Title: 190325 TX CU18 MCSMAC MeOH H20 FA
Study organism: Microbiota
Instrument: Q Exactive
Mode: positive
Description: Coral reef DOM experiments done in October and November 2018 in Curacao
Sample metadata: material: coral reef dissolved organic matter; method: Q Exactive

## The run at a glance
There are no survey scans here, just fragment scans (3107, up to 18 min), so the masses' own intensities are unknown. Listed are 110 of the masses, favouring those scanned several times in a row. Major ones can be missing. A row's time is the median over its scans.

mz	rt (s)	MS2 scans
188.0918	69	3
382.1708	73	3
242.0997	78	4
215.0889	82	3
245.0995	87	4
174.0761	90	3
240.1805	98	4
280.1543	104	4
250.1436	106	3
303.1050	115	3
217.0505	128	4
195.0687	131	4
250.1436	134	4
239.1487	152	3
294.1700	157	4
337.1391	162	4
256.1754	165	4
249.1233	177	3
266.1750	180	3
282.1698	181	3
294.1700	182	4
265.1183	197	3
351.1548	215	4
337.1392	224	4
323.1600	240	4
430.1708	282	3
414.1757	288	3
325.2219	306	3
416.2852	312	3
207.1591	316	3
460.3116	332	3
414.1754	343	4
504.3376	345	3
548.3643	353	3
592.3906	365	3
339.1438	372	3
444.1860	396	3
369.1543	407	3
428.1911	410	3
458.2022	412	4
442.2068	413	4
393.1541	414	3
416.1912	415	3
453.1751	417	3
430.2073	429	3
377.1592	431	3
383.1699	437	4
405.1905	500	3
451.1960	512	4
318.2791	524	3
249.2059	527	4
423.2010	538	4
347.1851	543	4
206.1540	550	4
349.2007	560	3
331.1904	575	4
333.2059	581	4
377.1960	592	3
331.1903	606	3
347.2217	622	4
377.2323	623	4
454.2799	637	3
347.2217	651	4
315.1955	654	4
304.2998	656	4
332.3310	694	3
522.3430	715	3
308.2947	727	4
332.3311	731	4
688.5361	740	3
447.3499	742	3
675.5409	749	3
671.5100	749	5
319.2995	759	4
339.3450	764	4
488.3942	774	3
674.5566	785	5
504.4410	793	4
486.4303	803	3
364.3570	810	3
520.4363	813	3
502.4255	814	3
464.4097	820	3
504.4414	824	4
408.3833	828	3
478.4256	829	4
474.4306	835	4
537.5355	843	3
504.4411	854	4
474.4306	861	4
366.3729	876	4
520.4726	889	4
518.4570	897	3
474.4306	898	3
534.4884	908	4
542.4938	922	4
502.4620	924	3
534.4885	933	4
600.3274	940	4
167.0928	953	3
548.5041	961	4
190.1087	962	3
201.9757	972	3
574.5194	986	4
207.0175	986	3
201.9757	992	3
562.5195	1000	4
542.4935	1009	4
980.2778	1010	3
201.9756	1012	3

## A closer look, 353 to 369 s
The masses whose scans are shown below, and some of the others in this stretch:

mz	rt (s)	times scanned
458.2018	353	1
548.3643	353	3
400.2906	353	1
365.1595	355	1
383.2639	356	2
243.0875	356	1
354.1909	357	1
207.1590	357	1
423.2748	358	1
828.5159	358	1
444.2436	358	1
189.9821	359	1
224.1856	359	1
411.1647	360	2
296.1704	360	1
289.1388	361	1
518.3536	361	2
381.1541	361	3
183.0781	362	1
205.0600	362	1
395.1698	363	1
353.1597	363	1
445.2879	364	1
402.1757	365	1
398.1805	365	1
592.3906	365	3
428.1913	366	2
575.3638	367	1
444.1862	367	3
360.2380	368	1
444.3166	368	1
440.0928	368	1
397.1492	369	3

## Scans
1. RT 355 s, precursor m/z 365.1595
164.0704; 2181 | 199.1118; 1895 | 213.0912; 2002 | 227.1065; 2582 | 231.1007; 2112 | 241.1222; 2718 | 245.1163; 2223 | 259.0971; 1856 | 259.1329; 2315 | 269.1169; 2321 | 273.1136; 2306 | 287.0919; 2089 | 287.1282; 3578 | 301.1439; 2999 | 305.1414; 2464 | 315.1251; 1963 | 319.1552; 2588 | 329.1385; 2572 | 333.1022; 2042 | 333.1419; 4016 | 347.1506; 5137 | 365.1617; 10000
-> Composition C19H25O7+; not identified further.
Fragment ions: m/z 199.1118 C14H15O+; m/z 213.0912 C14H13O2+; m/z 227.1065 C15H15O2+; m/z 241.1222 C16H17O2+; m/z 259.0971 C15H15O4+; m/z 259.1329 C16H19O3+; m/z 269.1169 C17H17O3+; m/z 273.1136 C16H17O4+; m/z 287.0919 C16H15O5+; m/z 287.1282 C17H19O4+; m/z 301.1439 C18H21O4+; m/z 319.1552 C18H23O5+; m/z 329.1385 C19H21O5+; m/z 347.1506 C19H23O6+; m/z 365.1617 C19H25O7+ (precursor)

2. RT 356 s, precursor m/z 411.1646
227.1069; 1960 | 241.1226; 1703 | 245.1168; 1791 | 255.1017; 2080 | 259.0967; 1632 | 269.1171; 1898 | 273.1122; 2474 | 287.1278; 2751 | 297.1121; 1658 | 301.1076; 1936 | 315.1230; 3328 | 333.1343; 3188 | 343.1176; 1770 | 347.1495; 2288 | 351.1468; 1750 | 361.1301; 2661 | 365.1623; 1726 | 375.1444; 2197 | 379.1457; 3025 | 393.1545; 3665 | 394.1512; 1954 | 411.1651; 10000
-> Ion C20H27O9+, likely [M+H]+ of C20H26O9; structure open.
Fragment ions: m/z 227.1069 C15H15O2+; m/z 241.1226 C16H17O2+; m/z 259.0967 C15H15O4+; m/z 269.1171 C17H17O3+; m/z 273.1122 C16H17O4+; m/z 287.1278 C17H19O4+; m/z 297.1121 C18H17O4+; m/z 301.1076 C17H17O5+; m/z 315.1230 C18H19O5+; m/z 333.1343 C18H21O6+; m/z 343.1176 C19H19O6+; m/z 347.1495 C19H23O6+; m/z 361.1301 C19H21O7+; m/z 375.1444 C20H23O7+; m/z 393.1545 C20H25O8+; m/z 411.1651 C20H27O9+ (precursor)

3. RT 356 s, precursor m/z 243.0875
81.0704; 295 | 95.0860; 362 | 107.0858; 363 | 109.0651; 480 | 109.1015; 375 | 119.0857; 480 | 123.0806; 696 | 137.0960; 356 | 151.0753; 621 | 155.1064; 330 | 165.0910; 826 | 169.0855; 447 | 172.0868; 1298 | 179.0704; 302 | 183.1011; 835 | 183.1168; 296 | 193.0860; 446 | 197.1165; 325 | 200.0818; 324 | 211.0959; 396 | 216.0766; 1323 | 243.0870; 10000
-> [M+H]+ of C12H10N4O2; probably lumichrome, Cc1cc2nc3[nH]c(=O)[nH]c(=O)c3nc2cc1C or a near isomer.

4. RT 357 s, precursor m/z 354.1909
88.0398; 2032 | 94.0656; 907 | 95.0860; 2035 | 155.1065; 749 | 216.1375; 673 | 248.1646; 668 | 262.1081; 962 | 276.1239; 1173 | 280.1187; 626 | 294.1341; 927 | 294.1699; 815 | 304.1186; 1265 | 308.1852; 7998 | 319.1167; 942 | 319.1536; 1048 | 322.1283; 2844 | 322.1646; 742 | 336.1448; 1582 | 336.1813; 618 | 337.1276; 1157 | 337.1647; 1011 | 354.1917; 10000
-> Ion C18H28NO6+, likely [M+H]+ of C18H27NO6; structure open.

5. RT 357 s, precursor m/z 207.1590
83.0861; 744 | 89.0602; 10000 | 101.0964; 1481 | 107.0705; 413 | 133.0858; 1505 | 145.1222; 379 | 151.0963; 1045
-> Triethylene glycol monobutyl ether, CCCCOCCOCCOCCO; C10H22O4, [M+H]+. No standard was run.
Possible structures for C10H22O4 [M+H]+ (probability): Triethylene glycol monobutyl ether, CCCCOCCOCCOCCO: 0.98; not listed: 0.02
Fragment ions: m/z 83.0861 C6H11+; m/z 89.0602 C4H9O2+ (piece *CCOCCO); m/z 101.0964 C6H13O+ (piece *CCOCCCC); m/z 107.0705 C4H11O3+ (piece *OCCOCCO); m/z 133.0858 C6H13O3+ (piece *CCOCCOCCO); m/z 151.0963 C6H15O4+ (piece *OCCOCCOCCO)

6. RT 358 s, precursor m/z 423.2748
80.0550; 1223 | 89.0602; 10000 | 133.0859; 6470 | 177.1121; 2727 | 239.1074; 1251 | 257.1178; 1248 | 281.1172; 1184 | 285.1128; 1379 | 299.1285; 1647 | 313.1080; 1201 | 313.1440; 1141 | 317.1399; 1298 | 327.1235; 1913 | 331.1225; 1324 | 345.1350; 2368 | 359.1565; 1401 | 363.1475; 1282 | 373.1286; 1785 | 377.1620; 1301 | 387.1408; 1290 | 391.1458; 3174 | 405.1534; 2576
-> Low-mass fragments fit 133.0859 C6H13O3+, 89.0602 C4H9O2+. Often a marker: 133.0859 (polyethylene glycol unit), 89.0602 (polyethylene glycol unit); isomers are possible. No confident formula. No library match.

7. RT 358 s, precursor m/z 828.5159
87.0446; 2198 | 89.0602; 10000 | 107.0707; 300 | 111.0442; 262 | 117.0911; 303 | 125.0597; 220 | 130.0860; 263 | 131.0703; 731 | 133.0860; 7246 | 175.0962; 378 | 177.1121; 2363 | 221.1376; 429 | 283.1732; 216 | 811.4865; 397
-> [M+NH4]+ of C36H74O19; best candidate, uncertain: OCCOCCOCCOCCOCCOCCOCCOCCOCCOCCOCCOCCOCCOCCOCCOCCOCCOCCO.
Possible structures for C36H74O19 [M+NH4]+ (probability): OCCOCCOCCOCCOCCOCCOCCOCCOCCOCCOCCOCCOCCOCCOCCOCCOCCOCCO: 0.68; not listed: 0.32
Fragment ions: m/z 87.0446 C4H7O2+; m/z 89.0602 C4H9O2+; m/z 131.0703 C6H11O3+; m/z 133.0860 C6H13O3+; m/z 177.1121 C8H17O4+

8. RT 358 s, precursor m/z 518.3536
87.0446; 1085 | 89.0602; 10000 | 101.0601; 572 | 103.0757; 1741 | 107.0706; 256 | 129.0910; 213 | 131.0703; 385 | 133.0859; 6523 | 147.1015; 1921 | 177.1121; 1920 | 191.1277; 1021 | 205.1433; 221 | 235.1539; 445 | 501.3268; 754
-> Ion C23H52NO11+, likely [M+NH4]+ of C23H48O11; structure open.
Fragment ions: m/z 87.0446 C4H7O2+; m/z 89.0602 C4H9O2+; m/z 101.0601 C5H9O2+; m/z 103.0757 C5H11O2+; m/z 133.0859 C6H13O3+; m/z 147.1015 C7H15O3+; m/z 177.1121 C8H17O4+; m/z 191.1277 C9H19O4+; m/z 235.1539 C11H23O5+; m/z 501.3268 C23H49O11+

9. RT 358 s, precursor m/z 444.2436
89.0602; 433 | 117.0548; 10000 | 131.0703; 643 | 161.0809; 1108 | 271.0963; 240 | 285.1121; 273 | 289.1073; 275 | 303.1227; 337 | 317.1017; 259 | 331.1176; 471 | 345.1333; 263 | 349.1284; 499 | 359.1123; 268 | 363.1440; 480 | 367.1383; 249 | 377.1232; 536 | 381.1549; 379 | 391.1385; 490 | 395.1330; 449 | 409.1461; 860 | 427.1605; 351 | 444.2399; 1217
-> [M+NH4]+ of C18H34O11; a weak lead is COC(=O)COCCOCCOCCOCCOCCOCCOCC(=O)OC or something close to it. Class: Carboxylic acids and derivatives.
Possible structures for C18H34O11 [M+NH4]+ (probability): COC(=O)COCCOCCOCCOCCOCCOCCOCC(=O)OC: 0.34; O=C(O)CCOCCOCCOCCOCCOCCOCCOCCC(=O)O: 0.04; not listed: 0.62
Fragment ions: m/z 89.0602 C4H9O2+; m/z 117.0548 C5H9O3+; m/z 131.0703 C6H11O3+; m/z 161.0809 C7H13O4+; m/z 444.2399 C18H38NO11+ (precursor)

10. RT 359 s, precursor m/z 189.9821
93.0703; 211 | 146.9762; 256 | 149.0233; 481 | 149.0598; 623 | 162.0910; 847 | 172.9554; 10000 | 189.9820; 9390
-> Tentative composition C7H6Cl2NO+. This spectrum alone may not be enough to confirm it.
Fragment ions: m/z 172.9554 C7H3Cl2O+; m/z 189.9820 C7H6Cl2NO+ (precursor)

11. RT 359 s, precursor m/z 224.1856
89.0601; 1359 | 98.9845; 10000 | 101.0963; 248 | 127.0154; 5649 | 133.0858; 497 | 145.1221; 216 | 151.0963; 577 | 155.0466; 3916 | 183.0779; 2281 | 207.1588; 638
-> Elutes with scan 5, and the two masses fit one molecule, C10H22O4, as [M+H]+ there and [M+NH4]+ here. The ion is then C10H26NO4+.

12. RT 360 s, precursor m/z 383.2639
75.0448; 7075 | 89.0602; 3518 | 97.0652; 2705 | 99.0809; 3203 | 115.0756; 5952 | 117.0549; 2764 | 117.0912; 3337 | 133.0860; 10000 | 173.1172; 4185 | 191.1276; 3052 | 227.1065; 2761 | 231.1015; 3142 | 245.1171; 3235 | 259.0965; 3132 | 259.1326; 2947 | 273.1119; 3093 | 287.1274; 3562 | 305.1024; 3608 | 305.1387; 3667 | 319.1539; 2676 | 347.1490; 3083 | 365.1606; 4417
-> Ion C18H39O8+, likely [M+H]+ of C18H38O8; structure open.

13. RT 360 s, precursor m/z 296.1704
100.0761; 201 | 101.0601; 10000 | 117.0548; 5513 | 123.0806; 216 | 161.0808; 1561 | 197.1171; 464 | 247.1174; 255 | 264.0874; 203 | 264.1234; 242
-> Ion C12H26NO7+, likely [M+NH4]+ of C12H22O7; structure open.
Fragment ions: m/z 101.0601 C5H9O2+; m/z 117.0548 C5H9O3+; m/z 161.0808 C7H13O4+; m/z 197.1171 C11H17O3+

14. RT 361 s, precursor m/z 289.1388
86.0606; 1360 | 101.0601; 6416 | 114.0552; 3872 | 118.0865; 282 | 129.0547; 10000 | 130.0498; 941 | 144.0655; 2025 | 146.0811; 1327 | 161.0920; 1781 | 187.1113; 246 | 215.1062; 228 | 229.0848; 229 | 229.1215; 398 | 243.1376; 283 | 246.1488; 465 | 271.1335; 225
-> Tentative composition C12H21N2O6+.
Fragment ions: m/z 86.0606 C4H8NO+; m/z 101.0601 C5H9O2+; m/z 114.0552 C5H8NO2+; m/z 129.0547 C6H9O3+; m/z 130.0498 C5H8NO3+; m/z 144.0655 C6H10NO3+; m/z 146.0811 C6H12NO3+; m/z 161.0920 C6H13N2O3+

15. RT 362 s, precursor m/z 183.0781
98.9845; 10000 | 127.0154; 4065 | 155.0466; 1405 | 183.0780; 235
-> Triethyl phosphate, CCOP(=O)(OCC)OCC; C6H15O4P, [M+H]+. No standard was run.
Possible structures for C6H15O4P [M+H]+ (probability): Triethyl phosphate, CCOP(=O)(OCC)OCC: 0.98; not listed: 0.02
Fragment ions: m/z 98.9845 H4O4P+; m/z 127.0154 C2H8O4P+; m/z 155.0466 C4H12O4P+; m/z 183.0780 C6H16O4P+ (precursor)

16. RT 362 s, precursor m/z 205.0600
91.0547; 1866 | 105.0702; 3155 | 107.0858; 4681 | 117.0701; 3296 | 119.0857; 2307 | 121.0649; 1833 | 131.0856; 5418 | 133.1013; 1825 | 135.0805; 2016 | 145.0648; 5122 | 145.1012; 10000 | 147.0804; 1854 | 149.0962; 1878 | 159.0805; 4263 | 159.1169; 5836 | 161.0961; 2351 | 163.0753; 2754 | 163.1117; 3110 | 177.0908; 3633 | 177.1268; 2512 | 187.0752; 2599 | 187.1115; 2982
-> Elutes with scan 15, and the two masses fit one molecule, C6H15O4P, as [M+H]+ there and [M+Na]+ here. That would make the ion C6H15NaO4P+.

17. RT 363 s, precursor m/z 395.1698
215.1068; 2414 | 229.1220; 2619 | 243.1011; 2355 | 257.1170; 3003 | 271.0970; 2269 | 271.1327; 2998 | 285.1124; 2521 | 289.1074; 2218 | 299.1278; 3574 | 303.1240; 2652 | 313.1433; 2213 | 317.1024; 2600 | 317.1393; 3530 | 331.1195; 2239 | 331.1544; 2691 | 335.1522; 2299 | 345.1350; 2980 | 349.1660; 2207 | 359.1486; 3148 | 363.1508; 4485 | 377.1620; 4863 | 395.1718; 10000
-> Ion C20H27O8+, likely [M+H]+ of C20H26O8; structure open.
Fragment ions: m/z 215.1068 C14H15O2+; m/z 229.1220 C15H17O2+; m/z 257.1170 C16H17O3+; m/z 271.1327 C17H19O3+; m/z 285.1124 C17H17O4+; m/z 289.1074 C16H17O5+; m/z 299.1278 C18H19O4+; m/z 303.1240 C17H19O5+; m/z 313.1433 C19H21O4+; m/z 317.1024 C17H17O6+; m/z 317.1393 C18H21O5+; m/z 331.1544 C19H23O5+; m/z 345.1350 C19H21O6+; m/z 349.1660 C19H25O6+; m/z 395.1718 C20H27O8+ (precursor)

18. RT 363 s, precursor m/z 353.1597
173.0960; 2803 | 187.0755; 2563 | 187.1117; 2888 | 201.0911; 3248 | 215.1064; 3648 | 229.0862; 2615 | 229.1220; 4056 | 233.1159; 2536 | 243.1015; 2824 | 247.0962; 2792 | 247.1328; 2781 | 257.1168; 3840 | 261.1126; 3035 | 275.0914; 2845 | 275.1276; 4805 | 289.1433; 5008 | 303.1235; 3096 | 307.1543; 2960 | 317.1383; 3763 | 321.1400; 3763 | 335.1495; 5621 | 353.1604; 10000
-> Ion C18H25O7+, likely [M+H]+ of C18H24O7; structure open.
Fragment ions: m/z 173.0960 C12H13O+; m/z 187.0755 C12H11O2+; m/z 187.1117 C13H15O+; m/z 201.0911 C13H13O2+; m/z 215.1064 C14H15O2+; m/z 229.1220 C15H17O2+; m/z 243.1015 C15H15O3+; m/z 247.0962 C14H15O4+; m/z 247.1328 C15H19O3+; m/z 261.1126 C15H17O4+; m/z 275.0914 C15H15O5+; m/z 275.1276 C16H19O4+; m/z 289.1433 C17H21O4+; m/z 303.1235 C17H19O5+; m/z 307.1543 C17H23O5+; m/z 317.1383 C18H21O5+; m/z 335.1495 C18H23O6+; m/z 353.1604 C18H25O7+ (precursor)

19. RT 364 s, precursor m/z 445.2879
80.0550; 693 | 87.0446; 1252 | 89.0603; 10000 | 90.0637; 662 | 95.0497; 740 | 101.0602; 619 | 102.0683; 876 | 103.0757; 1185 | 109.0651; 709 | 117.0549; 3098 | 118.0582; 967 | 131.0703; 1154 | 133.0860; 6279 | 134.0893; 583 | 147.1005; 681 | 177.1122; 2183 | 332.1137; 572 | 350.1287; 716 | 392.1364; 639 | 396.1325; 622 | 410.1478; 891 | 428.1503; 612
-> Low-mass fragments fit 133.0860 C6H13O3+, 131.0703 C6H11O3+, 117.0549 C5H9O3+, 109.0651 C7H9O+, 103.0757 C5H11O2+, 101.0602 C5H9O2+, 95.0497 C6H7O+, 89.0603 C4H9O2+, 87.0446 C4H7O2+. Often a marker: 133.0860 (polyethylene glycol unit), 89.0603 (polyethylene glycol unit); isomers are possible. No confident formula. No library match.

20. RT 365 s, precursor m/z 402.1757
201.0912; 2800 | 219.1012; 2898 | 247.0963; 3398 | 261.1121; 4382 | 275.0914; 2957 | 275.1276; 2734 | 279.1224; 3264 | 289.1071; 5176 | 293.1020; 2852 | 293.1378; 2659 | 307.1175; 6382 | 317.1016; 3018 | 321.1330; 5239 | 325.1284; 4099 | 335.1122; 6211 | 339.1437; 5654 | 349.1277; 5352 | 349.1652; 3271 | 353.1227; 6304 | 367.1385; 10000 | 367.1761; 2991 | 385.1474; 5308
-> Ion C18H28NO9+, likely [M+NH4]+ of C18H24O9; structure open.
Fragment ions: m/z 201.0912 C13H13O2+; m/z 219.1012 C13H15O3+; m/z 261.1121 C15H17O4+; m/z 275.0914 C15H15O5+; m/z 275.1276 C16H19O4+; m/z 279.1224 C15H19O5+; m/z 289.1071 C16H17O5+; m/z 293.1020 C15H17O6+; m/z 307.1175 C16H19O6+; m/z 325.1284 C16H21O7+; m/z 339.1437 C17H23O7+; m/z 367.1385 C18H23O8+

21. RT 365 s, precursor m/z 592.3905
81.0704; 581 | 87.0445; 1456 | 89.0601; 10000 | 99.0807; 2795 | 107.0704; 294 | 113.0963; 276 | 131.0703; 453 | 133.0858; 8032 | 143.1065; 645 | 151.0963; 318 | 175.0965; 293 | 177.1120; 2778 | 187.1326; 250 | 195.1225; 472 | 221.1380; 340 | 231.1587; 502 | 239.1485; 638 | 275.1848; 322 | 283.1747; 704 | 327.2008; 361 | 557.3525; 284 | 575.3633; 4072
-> Ion C26H58NO13+, likely [M+NH4]+ of C26H54O13; structure open.
Fragment ions: m/z 81.0704 C6H9+; m/z 87.0445 C4H7O2+; m/z 89.0601 C4H9O2+; m/z 99.0807 C6H11O+; m/z 131.0703 C6H11O3+; m/z 133.0858 C6H13O3+; m/z 143.1065 C8H15O2+; m/z 177.1120 C8H17O4+; m/z 195.1225 C8H19O5+; m/z 231.1587 C12H23O4+; m/z 239.1485 C10H23O6+

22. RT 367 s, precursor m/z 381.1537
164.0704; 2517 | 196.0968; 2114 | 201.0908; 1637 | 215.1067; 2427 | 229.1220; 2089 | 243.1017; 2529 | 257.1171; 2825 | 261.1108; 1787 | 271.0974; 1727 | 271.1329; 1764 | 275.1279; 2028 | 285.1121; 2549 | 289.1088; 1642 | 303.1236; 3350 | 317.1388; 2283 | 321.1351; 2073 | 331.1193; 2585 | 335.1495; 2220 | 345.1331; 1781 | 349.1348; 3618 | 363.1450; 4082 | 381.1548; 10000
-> Ion C19H25O8+, likely [M+H]+ of C19H24O8; structure open.
Fragment ions: m/z 201.0908 C13H13O2+; m/z 215.1067 C14H15O2+; m/z 229.1220 C15H17O2+; m/z 243.1017 C15H15O3+; m/z 257.1171 C16H17O3+; m/z 271.0974 C16H15O4+; m/z 271.1329 C17H19O3+; m/z 275.1279 C16H19O4+; m/z 285.1121 C17H17O4+; m/z 303.1236 C17H19O5+; m/z 317.1388 C18H21O5+; m/z 331.1193 C18H19O6+; m/z 335.1495 C18H23O6+; m/z 345.1331 C19H21O6+; m/z 363.1450 C19H23O7+; m/z 381.1548 C19H25O8+ (precursor)

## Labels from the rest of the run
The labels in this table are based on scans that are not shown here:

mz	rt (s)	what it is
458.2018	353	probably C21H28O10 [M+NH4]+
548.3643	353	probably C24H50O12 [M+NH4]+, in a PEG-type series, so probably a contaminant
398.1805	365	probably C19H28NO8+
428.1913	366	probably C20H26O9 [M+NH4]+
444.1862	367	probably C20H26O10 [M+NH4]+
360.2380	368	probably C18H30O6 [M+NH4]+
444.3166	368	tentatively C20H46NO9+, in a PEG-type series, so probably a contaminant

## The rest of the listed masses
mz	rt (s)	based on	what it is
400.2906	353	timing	probably [M+NH4]+ of the molecule that gives 383.2639 (C18H38O8)
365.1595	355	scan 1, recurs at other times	C19H25O7+ (perhaps background, or a peak's tail)
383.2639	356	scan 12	probably C18H38O8 [M+H]+
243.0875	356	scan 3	likely lumichrome or an isomer, C12H10N4O2 [M+H]+
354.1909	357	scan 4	probably C18H27NO6 [M+H]+
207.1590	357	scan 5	Triethylene glycol monobutyl ether, C10H22O4 [M+H]+, usually a lab contaminant
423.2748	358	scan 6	no label
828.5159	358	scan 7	tentatively OCCOCCOCCOCCOCCOCCOCCOCCOCCOCCOCCOCCOCCOCCOCCOCCOCCOCCO, C36H74O19 [M+NH4]+, usually a lab contaminant
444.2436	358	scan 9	tentatively COC(=O)COCCOCCOCCOCCOCCOCCOCC(=O)OC or an isomer, C18H34O11 [M+NH4]+, usually a lab contaminant
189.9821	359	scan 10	tentatively C7H6Cl2NO+
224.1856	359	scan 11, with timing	probably [M+NH4]+ of the molecule that gives 207.1590 (Triethylene glycol monobutyl ether), usually a lab contaminant
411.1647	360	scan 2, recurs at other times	probably C20H26O9 [M+H]+ (perhaps background, or a peak's tail)
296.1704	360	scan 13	probably C12H22O7 [M+NH4]+
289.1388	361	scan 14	tentatively C12H21N2O6+
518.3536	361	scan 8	probably C23H48O11 [M+NH4]+, in a PEG-type series, so probably a contaminant
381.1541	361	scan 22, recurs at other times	probably C19H24O8 [M+H]+ (perhaps background, or a peak's tail)
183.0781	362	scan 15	Triethyl phosphate, C6H15O4P [M+H]+, usually a lab contaminant
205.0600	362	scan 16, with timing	probably [M+Na]+ of the molecule that gives 183.0781 (Triethyl phosphate), usually a lab contaminant
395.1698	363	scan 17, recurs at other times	probably C20H26O8 [M+H]+ (perhaps background, or a peak's tail)
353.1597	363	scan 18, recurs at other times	probably C18H24O7 [M+H]+ (perhaps background, or a peak's tail)
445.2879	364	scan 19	no label
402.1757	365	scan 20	probably C18H24O9 [M+NH4]+
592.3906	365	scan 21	probably C26H54O13 [M+NH4]+, in a PEG-type series, so probably a contaminant
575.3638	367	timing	probably [M+H]+ of the molecule that gives 592.3906 (C26H54O13), in a PEG-type series, so probably a contaminant
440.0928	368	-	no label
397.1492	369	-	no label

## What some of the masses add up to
- At 356 s, 2 masses probably come from one molecule, C18H38O8: 383.2639 [M+H]+ and 400.2906 [M+NH4]+.
- At 357 s, 2 masses probably come from one molecule, Triethylene glycol monobutyl ether (C10H22O4), usually a lab contaminant: 207.1590 [M+H]+ and 224.1856 [M+NH4]+.
- At 362 s, 2 masses probably come from one molecule, Triethyl phosphate (C6H15O4P), usually a lab contaminant: 183.0781 [M+H]+ and 205.0600 [M+Na]+.
- At 365 s, 2 masses probably come from one molecule, C26H54O13, in a PEG-type series, so probably a contaminant: 592.3906 [M+NH4]+ and 575.3638 [M+H]+.